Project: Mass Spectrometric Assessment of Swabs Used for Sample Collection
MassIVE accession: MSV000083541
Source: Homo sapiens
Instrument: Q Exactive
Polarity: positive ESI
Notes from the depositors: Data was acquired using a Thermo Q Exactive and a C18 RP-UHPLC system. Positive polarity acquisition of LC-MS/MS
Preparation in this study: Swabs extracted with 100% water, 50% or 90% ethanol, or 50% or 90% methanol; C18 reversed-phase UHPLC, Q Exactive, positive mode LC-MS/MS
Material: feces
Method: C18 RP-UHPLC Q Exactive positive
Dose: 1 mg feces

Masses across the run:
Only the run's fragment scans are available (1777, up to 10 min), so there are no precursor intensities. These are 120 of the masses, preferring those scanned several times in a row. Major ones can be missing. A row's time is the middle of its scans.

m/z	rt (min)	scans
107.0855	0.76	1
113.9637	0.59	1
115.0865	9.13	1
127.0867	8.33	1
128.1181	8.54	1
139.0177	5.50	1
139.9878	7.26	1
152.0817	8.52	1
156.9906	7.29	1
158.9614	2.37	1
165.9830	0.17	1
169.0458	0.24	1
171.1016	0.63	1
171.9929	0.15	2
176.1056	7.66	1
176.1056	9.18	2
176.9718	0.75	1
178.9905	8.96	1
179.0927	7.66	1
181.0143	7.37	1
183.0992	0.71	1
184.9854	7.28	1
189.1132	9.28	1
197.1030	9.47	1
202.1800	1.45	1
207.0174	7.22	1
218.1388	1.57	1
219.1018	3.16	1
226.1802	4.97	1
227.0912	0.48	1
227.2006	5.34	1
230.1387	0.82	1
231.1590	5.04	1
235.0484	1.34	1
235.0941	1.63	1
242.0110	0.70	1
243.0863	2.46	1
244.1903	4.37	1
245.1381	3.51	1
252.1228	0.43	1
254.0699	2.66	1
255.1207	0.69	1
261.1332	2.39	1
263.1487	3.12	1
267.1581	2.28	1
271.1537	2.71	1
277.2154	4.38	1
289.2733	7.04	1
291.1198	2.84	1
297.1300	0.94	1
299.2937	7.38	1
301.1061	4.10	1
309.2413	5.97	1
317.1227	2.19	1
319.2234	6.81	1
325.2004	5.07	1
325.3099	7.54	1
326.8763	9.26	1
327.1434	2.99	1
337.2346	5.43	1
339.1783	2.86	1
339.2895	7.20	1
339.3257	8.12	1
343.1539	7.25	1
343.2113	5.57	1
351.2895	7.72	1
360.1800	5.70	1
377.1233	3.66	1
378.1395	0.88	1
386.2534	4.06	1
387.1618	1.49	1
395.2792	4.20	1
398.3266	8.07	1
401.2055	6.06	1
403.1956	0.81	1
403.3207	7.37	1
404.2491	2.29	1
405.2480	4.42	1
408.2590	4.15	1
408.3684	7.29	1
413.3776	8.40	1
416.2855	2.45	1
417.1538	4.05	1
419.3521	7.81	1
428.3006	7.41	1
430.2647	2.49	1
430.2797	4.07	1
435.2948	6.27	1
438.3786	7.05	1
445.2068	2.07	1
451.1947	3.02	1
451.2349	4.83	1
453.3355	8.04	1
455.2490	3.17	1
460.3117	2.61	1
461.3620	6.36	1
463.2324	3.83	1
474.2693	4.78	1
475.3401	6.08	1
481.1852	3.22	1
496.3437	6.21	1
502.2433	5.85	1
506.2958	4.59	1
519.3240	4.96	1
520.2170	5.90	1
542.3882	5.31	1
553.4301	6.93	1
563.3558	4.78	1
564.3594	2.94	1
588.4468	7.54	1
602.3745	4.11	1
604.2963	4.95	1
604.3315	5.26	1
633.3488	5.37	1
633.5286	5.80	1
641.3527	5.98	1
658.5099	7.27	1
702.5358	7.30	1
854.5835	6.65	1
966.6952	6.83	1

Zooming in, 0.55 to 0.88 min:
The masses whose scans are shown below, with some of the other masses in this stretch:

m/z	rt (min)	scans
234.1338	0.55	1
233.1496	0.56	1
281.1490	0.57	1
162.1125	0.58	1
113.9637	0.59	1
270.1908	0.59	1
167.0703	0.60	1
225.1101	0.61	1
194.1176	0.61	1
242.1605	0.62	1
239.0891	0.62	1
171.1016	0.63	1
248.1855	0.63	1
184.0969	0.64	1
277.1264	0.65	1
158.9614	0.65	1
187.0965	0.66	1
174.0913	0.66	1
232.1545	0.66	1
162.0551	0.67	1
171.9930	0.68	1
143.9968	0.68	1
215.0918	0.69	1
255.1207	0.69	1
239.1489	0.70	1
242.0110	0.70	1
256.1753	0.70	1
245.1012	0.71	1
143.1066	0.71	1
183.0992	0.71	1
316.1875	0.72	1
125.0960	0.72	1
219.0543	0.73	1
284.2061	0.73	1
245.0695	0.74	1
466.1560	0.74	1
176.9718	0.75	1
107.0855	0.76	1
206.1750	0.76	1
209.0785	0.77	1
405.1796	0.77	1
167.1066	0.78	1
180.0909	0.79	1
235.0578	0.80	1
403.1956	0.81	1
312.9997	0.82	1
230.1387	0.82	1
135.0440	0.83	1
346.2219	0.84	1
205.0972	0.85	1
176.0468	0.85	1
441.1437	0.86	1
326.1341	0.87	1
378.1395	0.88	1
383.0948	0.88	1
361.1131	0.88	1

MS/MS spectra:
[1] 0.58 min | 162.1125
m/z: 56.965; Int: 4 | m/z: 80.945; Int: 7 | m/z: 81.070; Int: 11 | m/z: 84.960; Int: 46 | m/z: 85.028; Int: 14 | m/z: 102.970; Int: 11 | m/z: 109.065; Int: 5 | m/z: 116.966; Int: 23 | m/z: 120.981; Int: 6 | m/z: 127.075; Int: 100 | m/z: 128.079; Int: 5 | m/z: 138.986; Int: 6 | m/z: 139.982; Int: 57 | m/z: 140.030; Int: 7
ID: Ion C7H16NO3+, likely [M+NH4]+ of C7H12O3; structure open.

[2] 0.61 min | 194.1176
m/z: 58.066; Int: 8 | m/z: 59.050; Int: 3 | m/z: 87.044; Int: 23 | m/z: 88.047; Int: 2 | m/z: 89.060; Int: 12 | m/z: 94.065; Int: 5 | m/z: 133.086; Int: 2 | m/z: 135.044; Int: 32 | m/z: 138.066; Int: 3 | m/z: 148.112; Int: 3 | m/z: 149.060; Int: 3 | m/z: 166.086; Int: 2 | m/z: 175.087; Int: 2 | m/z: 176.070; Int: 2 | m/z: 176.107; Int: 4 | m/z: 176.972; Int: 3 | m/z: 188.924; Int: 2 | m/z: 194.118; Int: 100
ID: Composition C11H16NO2+; not identified further.
Annotated peaks: 194.118 C11H16NO2+ (precursor); 176.107 C11H14NO+; 166.086 C9H12NO2+; 149.060 C9H9O2+; 148.112 C10H14N+; 135.044 C8H7O2+; 94.065 C6H8N+; 87.044 C4H7O2+; 59.050 C3H7O+; 58.066 C3H8N+

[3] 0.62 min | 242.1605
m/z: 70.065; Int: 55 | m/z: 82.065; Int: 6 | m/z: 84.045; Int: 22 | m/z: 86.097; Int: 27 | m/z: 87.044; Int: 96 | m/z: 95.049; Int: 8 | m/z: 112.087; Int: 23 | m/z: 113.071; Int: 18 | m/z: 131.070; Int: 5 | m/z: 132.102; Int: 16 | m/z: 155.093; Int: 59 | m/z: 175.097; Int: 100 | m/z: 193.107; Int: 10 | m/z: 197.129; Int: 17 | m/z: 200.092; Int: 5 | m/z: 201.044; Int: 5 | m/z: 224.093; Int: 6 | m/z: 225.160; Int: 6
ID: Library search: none. No confident formula. By mass alone: 113.071 C5H9N2O+.

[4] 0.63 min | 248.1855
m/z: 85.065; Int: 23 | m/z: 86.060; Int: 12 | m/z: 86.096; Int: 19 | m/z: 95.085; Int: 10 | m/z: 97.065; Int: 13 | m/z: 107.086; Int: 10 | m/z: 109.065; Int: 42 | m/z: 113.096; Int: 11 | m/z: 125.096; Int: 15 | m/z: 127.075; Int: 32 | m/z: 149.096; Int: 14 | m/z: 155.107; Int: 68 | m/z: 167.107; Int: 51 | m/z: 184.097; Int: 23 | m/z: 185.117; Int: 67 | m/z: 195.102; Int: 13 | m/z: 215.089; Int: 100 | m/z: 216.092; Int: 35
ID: Ion C12H26NO4+, likely [M+NH4]+ of C12H22O4; structure open.
Annotated peaks: 185.117 C10H17O3+; 167.107 C10H15O2+; 155.107 C9H15O2+; 149.096 C10H13O+; 127.075 C7H11O2+; 125.096 C8H13O+; 113.096 C7H13O+; 109.065 C7H9O+; 107.086 C8H11+; 97.065 C6H9O+; 95.085 C7H11+; 85.065 C5H9O+

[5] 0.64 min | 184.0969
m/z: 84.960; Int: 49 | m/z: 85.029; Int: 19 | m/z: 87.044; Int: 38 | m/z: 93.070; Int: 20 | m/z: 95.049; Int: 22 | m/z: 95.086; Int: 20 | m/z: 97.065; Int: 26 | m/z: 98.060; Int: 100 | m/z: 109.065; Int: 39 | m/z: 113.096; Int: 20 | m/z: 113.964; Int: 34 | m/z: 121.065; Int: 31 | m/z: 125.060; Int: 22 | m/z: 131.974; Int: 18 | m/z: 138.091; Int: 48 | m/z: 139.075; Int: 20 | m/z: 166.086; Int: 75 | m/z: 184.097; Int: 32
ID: Composition C9H14NO3+; not identified further.
Annotated peaks: 184.097 C9H14NO3+ (precursor); 166.086 C9H12NO2+; 139.075 C8H11O2+; 138.091 C8H12NO+; 125.060 C7H9O2+; 121.065 C8H9O+; 113.096 C7H13O+; 109.065 C7H9O+; 98.060 C5H8NO+; 97.065 C6H9O+; 95.086 C7H11+; 95.049 C6H7O+; 93.070 C7H9+; 87.044 C4H7O2+; 85.029 C4H5O2+

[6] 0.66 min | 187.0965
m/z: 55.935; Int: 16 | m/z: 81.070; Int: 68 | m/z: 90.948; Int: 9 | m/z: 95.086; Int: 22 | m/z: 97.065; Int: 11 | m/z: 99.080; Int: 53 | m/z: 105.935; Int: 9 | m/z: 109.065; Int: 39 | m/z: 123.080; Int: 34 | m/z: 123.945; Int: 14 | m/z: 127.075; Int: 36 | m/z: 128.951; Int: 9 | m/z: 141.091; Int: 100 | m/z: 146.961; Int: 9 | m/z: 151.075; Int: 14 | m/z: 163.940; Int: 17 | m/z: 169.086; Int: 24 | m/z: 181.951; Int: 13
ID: Ion C9H15O4+, likely [M+H]+ of C9H14O4; structure open.
Annotated peaks: 169.086 C9H13O3+; 151.075 C9H11O2+; 141.091 C8H13O2+; 127.075 C7H11O2+; 123.080 C8H11O+; 109.065 C7H9O+; 99.080 C6H11O+; 97.065 C6H9O+; 95.086 C7H11+; 81.070 C6H9+

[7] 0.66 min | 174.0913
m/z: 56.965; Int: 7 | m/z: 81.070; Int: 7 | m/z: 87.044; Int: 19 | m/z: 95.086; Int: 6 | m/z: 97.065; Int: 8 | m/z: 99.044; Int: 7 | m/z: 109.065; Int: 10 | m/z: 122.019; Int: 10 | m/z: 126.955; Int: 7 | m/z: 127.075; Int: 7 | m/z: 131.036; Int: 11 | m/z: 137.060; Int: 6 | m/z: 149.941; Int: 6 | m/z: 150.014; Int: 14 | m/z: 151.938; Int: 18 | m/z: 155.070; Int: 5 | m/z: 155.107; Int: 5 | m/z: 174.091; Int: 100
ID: Ion formula probably C11H12NO+.

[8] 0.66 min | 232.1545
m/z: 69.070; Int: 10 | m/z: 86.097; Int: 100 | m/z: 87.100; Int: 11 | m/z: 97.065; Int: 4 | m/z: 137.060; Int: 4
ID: Composition C11H22NO4+; not identified further.
Annotated peaks: 137.060 C8H9O2+; 97.065 C6H9O+; 86.097 C5H12N+; 69.070 C5H9+

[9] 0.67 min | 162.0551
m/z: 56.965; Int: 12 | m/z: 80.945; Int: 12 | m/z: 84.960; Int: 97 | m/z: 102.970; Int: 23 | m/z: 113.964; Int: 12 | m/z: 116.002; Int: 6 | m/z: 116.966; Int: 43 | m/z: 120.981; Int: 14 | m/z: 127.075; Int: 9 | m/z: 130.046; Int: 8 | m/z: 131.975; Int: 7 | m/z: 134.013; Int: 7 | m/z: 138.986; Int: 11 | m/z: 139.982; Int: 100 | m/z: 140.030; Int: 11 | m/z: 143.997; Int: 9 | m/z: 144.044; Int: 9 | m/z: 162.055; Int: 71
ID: Probably not a sample metabolite as such: magnesium adduct ion, MgC3H12N3OS+.

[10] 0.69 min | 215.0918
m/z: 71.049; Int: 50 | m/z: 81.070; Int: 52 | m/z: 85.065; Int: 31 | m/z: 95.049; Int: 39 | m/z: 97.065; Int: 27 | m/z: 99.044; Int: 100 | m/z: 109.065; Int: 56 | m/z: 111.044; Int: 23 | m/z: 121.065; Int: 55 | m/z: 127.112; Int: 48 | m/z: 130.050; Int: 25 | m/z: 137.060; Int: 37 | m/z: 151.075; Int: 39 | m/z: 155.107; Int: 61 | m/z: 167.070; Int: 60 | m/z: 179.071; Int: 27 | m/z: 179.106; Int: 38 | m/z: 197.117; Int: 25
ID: Precursor ion composition C10H15O5+; no structure assigned.
Annotated peaks: 179.071 C10H11O3+; 167.070 C9H11O3+; 151.075 C9H11O2+; 137.060 C8H9O2+; 127.112 C8H15O+; 121.065 C8H9O+; 111.044 C6H7O2+; 109.065 C7H9O+; 99.044 C5H7O2+; 97.065 C6H9O+; 95.049 C6H7O+; 85.065 C5H9O+; 81.070 C6H9+; 71.049 C4H7O+

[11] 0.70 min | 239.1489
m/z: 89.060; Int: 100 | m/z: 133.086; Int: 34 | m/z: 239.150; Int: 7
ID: Composition C10H23O6+; not identified further. Likely class: Organooxygen compounds. Possibly formed in the source.
Annotated peaks: 239.150 C10H23O6+ (precursor); 133.086 C6H13O3+; 89.060 C4H9O2+

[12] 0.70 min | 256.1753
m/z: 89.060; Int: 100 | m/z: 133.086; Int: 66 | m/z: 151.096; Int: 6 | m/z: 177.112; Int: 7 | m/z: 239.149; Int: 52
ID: [M+NH4]+ of C10H22O6; probably pentaethylene glycol, OCCOCCOCCOCCOCCO or a near isomer.
Annotated peaks: 239.149 C10H23O6+; 177.112 C8H17O4+; 151.096 C6H15O4+; 133.086 C6H13O3+; 89.060 C4H9O2+
Structure candidates for C10H22O6 [M+NH4]+, most likely first: pentaethylene glycol, OCCOCCOCCOCCOCCO 0.46; something else 0.54

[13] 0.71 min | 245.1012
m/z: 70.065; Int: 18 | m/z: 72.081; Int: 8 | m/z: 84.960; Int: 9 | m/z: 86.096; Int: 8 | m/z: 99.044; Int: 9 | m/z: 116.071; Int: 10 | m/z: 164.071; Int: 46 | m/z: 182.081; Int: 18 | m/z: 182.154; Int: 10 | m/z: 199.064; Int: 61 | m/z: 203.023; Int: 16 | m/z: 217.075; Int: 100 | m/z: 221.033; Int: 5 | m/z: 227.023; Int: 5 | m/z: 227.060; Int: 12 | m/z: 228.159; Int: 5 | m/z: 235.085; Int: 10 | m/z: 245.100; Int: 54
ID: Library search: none. No confident formula. By mass alone: 116.071 C5H10NO2+, 86.096 C5H12N+, 72.081 C4H10N+, 70.065 C4H8N+. Possible markers: 70.065 (proline immonium).

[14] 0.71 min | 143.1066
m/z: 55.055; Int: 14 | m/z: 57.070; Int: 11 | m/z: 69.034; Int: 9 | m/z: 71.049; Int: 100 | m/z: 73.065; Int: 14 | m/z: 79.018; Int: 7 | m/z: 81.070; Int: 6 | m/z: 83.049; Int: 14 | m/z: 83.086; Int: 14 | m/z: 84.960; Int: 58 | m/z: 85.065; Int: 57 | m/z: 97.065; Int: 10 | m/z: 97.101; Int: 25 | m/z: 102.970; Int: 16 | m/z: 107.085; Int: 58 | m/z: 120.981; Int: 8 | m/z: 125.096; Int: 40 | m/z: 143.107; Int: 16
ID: Composition C8H15O2+; not identified further.
Annotated peaks: 143.107 C8H15O2+ (precursor); 125.096 C8H13O+; 107.085 C8H11+; 97.101 C7H13+; 97.065 C6H9O+; 85.065 C5H9O+; 83.086 C6H11+; 83.049 C5H7O+; 81.070 C6H9+; 73.065 C4H9O+; 71.049 C4H7O+; 69.034 C4H5O+; 57.070 C4H9+; 55.055 C4H7+

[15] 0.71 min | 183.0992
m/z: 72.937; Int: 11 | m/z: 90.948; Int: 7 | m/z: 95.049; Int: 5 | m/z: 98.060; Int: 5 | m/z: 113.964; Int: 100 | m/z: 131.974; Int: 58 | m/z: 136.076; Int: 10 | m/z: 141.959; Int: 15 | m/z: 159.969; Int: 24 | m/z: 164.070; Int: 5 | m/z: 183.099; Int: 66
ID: Likely inorganic or metal-containing ion. A better scan would help confirm this.

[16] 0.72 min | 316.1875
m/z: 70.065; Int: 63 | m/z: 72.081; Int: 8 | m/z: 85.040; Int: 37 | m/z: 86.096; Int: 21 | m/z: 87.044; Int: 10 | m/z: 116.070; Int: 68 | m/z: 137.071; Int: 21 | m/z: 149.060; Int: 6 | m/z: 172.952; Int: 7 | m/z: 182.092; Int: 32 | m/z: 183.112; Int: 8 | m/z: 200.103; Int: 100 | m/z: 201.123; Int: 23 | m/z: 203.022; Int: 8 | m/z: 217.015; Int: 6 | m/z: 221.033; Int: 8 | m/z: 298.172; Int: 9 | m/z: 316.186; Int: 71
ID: Ion C14H26N3O5+, likely [M+H]+ of C14H25N3O5; structure open.
Annotated peaks: 316.186 C14H26N3O5+ (precursor); 201.123 C9H17N2O3+; 200.103 C8H14N3O3+; 183.112 C9H15N2O2+; 182.092 C8H12N3O2+; 149.060 C9H9O2+; 137.071 C7H9N2O+; 116.070 C5H10NO2+; 86.096 C5H12N+; 85.040 C3H5N2O+; 72.081 C4H10N+; 70.065 C4H8N+

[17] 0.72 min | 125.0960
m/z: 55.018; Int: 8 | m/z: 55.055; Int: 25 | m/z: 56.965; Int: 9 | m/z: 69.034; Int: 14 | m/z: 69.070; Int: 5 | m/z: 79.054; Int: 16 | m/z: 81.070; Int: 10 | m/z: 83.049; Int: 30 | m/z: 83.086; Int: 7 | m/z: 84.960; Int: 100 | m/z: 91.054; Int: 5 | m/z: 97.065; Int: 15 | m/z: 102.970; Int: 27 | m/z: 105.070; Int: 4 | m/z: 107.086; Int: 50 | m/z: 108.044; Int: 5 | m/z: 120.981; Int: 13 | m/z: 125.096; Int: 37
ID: Ion formula probably C8H13O+. Possibly formed in the source.
Annotated peaks: 125.096 C8H13O+ (precursor); 107.086 C8H11+; 97.065 C6H9O+; 91.054 C7H7+; 83.086 C6H11+; 83.049 C5H7O+; 81.070 C6H9+; 79.054 C6H7+; 69.070 C5H9+; 69.034 C4H5O+; 55.055 C4H7+; 55.018 C3H3O+

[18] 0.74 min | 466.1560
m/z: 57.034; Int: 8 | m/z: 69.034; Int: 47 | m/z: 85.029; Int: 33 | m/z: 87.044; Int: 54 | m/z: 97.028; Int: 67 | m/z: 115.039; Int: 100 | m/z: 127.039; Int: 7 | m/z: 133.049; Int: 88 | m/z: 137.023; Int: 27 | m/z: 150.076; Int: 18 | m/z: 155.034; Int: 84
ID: Ion C18H28NO13+, likely [M+NH4]+ of C18H24O13; structure open.
Annotated peaks: 155.034 C7H7O4+; 150.076 C5H12NO4+; 137.023 C7H5O3+; 133.049 C5H9O4+; 127.039 C6H7O3+; 115.039 C5H7O3+; 97.028 C5H5O2+; 87.044 C4H7O2+; 85.029 C4H5O2+; 69.034 C4H5O+; 57.034 C3H5O+
Structure candidates for C18H24O13 [M+NH4]+, most likely first: O=C(OC1OC(COC2OCC(O)(CO)C2O)C(O)C(O)C1O)c1ccc(O)c(O)c1 0.13; O=C(O)c1ccc(O)c(OC2OC(COC3OCC(O)(CO)C3O)C(O)C(O)C2O)c1 (in silico) 0.04; O=C(O)c1ccc(OC2OC(COC3OCC(O)(CO)C3O)C(O)C(O)C2O)c(O)c1 (in silico) 0.04; something else 0.79

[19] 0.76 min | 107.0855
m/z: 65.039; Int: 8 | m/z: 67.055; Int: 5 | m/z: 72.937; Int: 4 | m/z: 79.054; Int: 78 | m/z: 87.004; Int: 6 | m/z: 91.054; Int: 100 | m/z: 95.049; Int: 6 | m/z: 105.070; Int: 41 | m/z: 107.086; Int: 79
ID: Composition C8H11+; not identified further.
Annotated peaks: 107.086 C8H11+ (precursor); 91.054 C7H7+; 79.054 C6H7+; 67.055 C5H7+; 65.039 C5H5+

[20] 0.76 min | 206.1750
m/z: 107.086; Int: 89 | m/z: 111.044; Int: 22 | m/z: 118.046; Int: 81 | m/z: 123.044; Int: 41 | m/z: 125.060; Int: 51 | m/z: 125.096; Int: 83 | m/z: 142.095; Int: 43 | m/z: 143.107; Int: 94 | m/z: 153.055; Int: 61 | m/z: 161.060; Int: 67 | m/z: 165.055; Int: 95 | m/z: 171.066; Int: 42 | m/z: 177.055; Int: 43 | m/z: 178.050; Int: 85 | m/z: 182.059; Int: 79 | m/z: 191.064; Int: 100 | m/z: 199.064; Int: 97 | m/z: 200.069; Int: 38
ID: Ion C10H24NO3+, likely [M+NH4]+ of C10H20O3; structure open. Much of the strong signal is not assigned to this ion.

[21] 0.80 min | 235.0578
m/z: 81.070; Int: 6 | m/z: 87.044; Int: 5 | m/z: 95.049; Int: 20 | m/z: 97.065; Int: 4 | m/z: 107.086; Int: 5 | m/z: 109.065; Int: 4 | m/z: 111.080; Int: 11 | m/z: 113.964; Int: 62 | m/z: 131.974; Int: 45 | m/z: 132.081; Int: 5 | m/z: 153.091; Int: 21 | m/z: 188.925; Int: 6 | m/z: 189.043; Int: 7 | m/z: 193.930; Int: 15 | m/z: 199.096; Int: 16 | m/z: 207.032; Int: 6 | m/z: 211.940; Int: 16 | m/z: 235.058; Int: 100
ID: Ion formula probably C10H12NaO5+. A better scan would help confirm this. Much of the strong signal is not assigned to this ion.

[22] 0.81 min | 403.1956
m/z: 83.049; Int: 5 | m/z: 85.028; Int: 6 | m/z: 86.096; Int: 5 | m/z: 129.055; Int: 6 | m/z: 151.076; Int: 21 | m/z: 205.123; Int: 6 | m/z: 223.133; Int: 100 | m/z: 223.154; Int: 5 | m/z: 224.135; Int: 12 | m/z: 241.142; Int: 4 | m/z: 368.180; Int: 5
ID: Ion C19H31O9+, likely [M+H]+ of C19H30O9; structure open.
Annotated peaks: 241.142 C13H21O4+; 223.154 C10H23O5+; 223.133 C13H19O3+; 205.123 C13H17O2+; 151.076 C9H11O2+; 129.055 C6H9O3+; 85.028 C4H5O2+; 83.049 C5H7O+

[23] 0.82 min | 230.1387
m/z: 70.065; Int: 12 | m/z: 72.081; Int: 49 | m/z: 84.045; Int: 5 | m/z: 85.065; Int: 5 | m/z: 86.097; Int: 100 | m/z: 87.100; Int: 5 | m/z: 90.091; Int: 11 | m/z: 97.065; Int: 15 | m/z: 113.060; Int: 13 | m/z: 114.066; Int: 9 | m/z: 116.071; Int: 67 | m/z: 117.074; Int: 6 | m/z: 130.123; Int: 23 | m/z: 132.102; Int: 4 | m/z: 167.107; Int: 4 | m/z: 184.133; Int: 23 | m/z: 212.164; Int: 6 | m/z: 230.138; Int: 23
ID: Ion C11H20NO4+, likely [M+H]+ of C11H19NO4; structure open.
Annotated peaks: 230.138 C11H20NO4+ (precursor); 184.133 C10H18NO2+; 167.107 C10H15O2+; 132.102 C6H14NO2+; 130.123 C7H16NO+; 116.071 C5H10NO2+; 113.060 C6H9O2+; 97.065 C6H9O+; 90.091 C4H12NO+; 86.097 C5H12N+; 85.065 C5H9O+; 84.045 C4H6NO+; 72.081 C4H10N+; 70.065 C4H8N+

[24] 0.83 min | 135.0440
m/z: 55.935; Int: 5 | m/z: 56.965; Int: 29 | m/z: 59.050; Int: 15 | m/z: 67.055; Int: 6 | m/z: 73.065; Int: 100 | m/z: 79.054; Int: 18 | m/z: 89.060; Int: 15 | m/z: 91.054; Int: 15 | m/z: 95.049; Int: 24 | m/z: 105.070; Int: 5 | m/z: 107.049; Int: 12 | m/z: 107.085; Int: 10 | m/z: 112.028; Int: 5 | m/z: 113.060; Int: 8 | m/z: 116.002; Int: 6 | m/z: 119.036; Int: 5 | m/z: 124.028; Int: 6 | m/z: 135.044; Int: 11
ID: Ion formula probably C8H7O2+. Much of the strong signal is not assigned to this ion.

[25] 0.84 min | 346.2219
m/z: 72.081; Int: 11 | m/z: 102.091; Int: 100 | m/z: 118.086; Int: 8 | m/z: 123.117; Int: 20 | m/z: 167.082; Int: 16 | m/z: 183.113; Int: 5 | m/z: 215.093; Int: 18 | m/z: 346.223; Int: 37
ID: Ion C17H32NO6+, likely [M+H]+ of C17H31NO6; structure open.
Annotated peaks: 346.223 C17H32NO6+ (precursor); 123.117 C9H15+; 118.086 C5H12NO2+; 102.091 C5H12NO+; 72.081 C4H10N+
Structure candidates for C17H31NO6 [M+H]+, most likely first: CC1(C)CC(OC(=O)CCC(=O)OCCO)CC(C)(C)N1CCO (in silico) 0.16; CC1(C)CC(OCCOC(=O)CCC(=O)O)CC(C)(C)N1CCO (in silico) 0.05; something else 0.79

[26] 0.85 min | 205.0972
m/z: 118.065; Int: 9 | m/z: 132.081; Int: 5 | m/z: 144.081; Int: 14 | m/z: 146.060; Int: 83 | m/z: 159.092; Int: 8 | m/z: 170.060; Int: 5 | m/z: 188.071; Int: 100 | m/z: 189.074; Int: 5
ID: Tryptophan, C11H12N2O2, [M+H]+, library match (level 2). SMILES NC(Cc1c[nH]c2ccccc12)C(=O)O Ambiguous: O=C(O)CNCc1c[nH]c2ccccc12 fits too.
Annotated peaks: 188.071 C11H10NO2+; 170.060 C11H8NO+; 159.092 C10H11N2+; 146.060 C9H8NO+; 144.081 C10H10N+; 132.081 C9H10N+; 118.065 C8H8N+

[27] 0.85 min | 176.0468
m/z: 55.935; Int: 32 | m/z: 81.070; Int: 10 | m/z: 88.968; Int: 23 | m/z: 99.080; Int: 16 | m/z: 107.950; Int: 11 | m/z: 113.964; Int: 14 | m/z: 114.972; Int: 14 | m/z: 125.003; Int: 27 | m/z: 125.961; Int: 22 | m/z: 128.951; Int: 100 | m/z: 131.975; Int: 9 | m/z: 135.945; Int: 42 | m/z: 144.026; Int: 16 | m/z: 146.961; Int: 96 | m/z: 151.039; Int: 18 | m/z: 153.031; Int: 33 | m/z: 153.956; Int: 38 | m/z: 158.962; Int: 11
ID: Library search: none. No confident formula. By mass alone: 81.070 C6H9+.

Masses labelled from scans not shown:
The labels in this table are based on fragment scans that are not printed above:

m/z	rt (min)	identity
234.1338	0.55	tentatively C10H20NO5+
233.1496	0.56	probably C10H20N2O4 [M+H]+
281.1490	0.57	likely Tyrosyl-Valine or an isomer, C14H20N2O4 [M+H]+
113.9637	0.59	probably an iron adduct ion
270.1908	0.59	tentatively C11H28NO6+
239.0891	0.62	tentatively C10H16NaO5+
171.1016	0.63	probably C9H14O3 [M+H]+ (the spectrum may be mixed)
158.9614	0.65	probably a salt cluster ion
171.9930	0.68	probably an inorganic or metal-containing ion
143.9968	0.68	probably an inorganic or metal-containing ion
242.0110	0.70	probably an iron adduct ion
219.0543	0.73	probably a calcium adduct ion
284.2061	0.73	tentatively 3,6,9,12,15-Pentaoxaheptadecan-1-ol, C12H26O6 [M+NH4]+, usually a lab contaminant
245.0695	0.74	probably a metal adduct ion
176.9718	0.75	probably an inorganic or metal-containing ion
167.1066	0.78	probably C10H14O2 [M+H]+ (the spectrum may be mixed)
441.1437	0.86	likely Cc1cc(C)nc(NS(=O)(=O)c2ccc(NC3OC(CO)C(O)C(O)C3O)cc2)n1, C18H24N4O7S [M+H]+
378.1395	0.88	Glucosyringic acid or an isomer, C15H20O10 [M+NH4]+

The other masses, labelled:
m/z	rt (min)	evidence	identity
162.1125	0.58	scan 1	probably C7H12O3 [M+NH4]+
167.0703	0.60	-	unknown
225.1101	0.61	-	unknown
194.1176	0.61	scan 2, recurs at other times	C11H16NO2+ (perhaps background, or a peak's tail)
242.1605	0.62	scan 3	unknown
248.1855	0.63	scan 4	probably C12H22O4 [M+NH4]+
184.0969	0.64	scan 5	C9H14NO3+
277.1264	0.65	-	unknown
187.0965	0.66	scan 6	probably C9H14O4 [M+H]+
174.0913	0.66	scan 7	tentatively C11H12NO+
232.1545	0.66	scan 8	C11H22NO4+
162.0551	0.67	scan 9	probably a magnesium adduct ion
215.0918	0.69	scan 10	C10H15O5+
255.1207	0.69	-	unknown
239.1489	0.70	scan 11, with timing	probably [M+H]+ of the molecule that gives 256.1753 (likely pentaethylene glycol or an isomer), usually a lab contaminant
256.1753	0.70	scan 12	likely pentaethylene glycol or an isomer, C10H22O6 [M+NH4]+, usually a lab contaminant
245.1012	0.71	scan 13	unknown
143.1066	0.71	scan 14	C8H15O2+
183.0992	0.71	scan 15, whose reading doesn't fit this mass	unknown
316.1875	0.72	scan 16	probably C14H25N3O5 [M+H]+
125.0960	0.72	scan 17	tentatively C8H13O+
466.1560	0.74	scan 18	probably C18H24O13 [M+NH4]+
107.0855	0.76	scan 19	C8H11+
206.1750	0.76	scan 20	probably C10H20O3 [M+NH4]+ (the spectrum may be mixed)
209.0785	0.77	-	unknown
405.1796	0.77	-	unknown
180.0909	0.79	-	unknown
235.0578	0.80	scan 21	tentatively C10H12NaO5+ (the spectrum may be mixed)
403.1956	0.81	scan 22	probably C19H30O9 [M+H]+
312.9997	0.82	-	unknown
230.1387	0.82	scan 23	probably C11H19NO4 [M+H]+
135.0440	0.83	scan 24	tentatively C8H7O2+ (the spectrum may be mixed)
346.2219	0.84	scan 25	probably C17H31NO6 [M+H]+
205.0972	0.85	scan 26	putatively Tryptophan or an isomer, C11H12N2O2 [M+H]+
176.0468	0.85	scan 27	unknown
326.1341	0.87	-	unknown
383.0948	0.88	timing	probably [M+Na]+ of the molecule that gives 378.1395 (Glucosyringic acid or an isomer)
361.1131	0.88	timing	probably [M+H]+ of the molecule that gives 378.1395 (Glucosyringic acid or an isomer)

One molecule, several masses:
- At 0.70 min, 2 masses probably come from one molecule, likely pentaethylene glycol or an isomer (C10H22O6), usually a lab contaminant: 256.1753 [M+NH4]+ and 239.1489 [M+H]+.
- At 0.88 min, 3 masses probably come from one molecule, Glucosyringic acid or an isomer (C15H20O10): 378.1395 [M+NH4]+, 361.1131 [M+H]+ and 383.0948 [M+Na]+.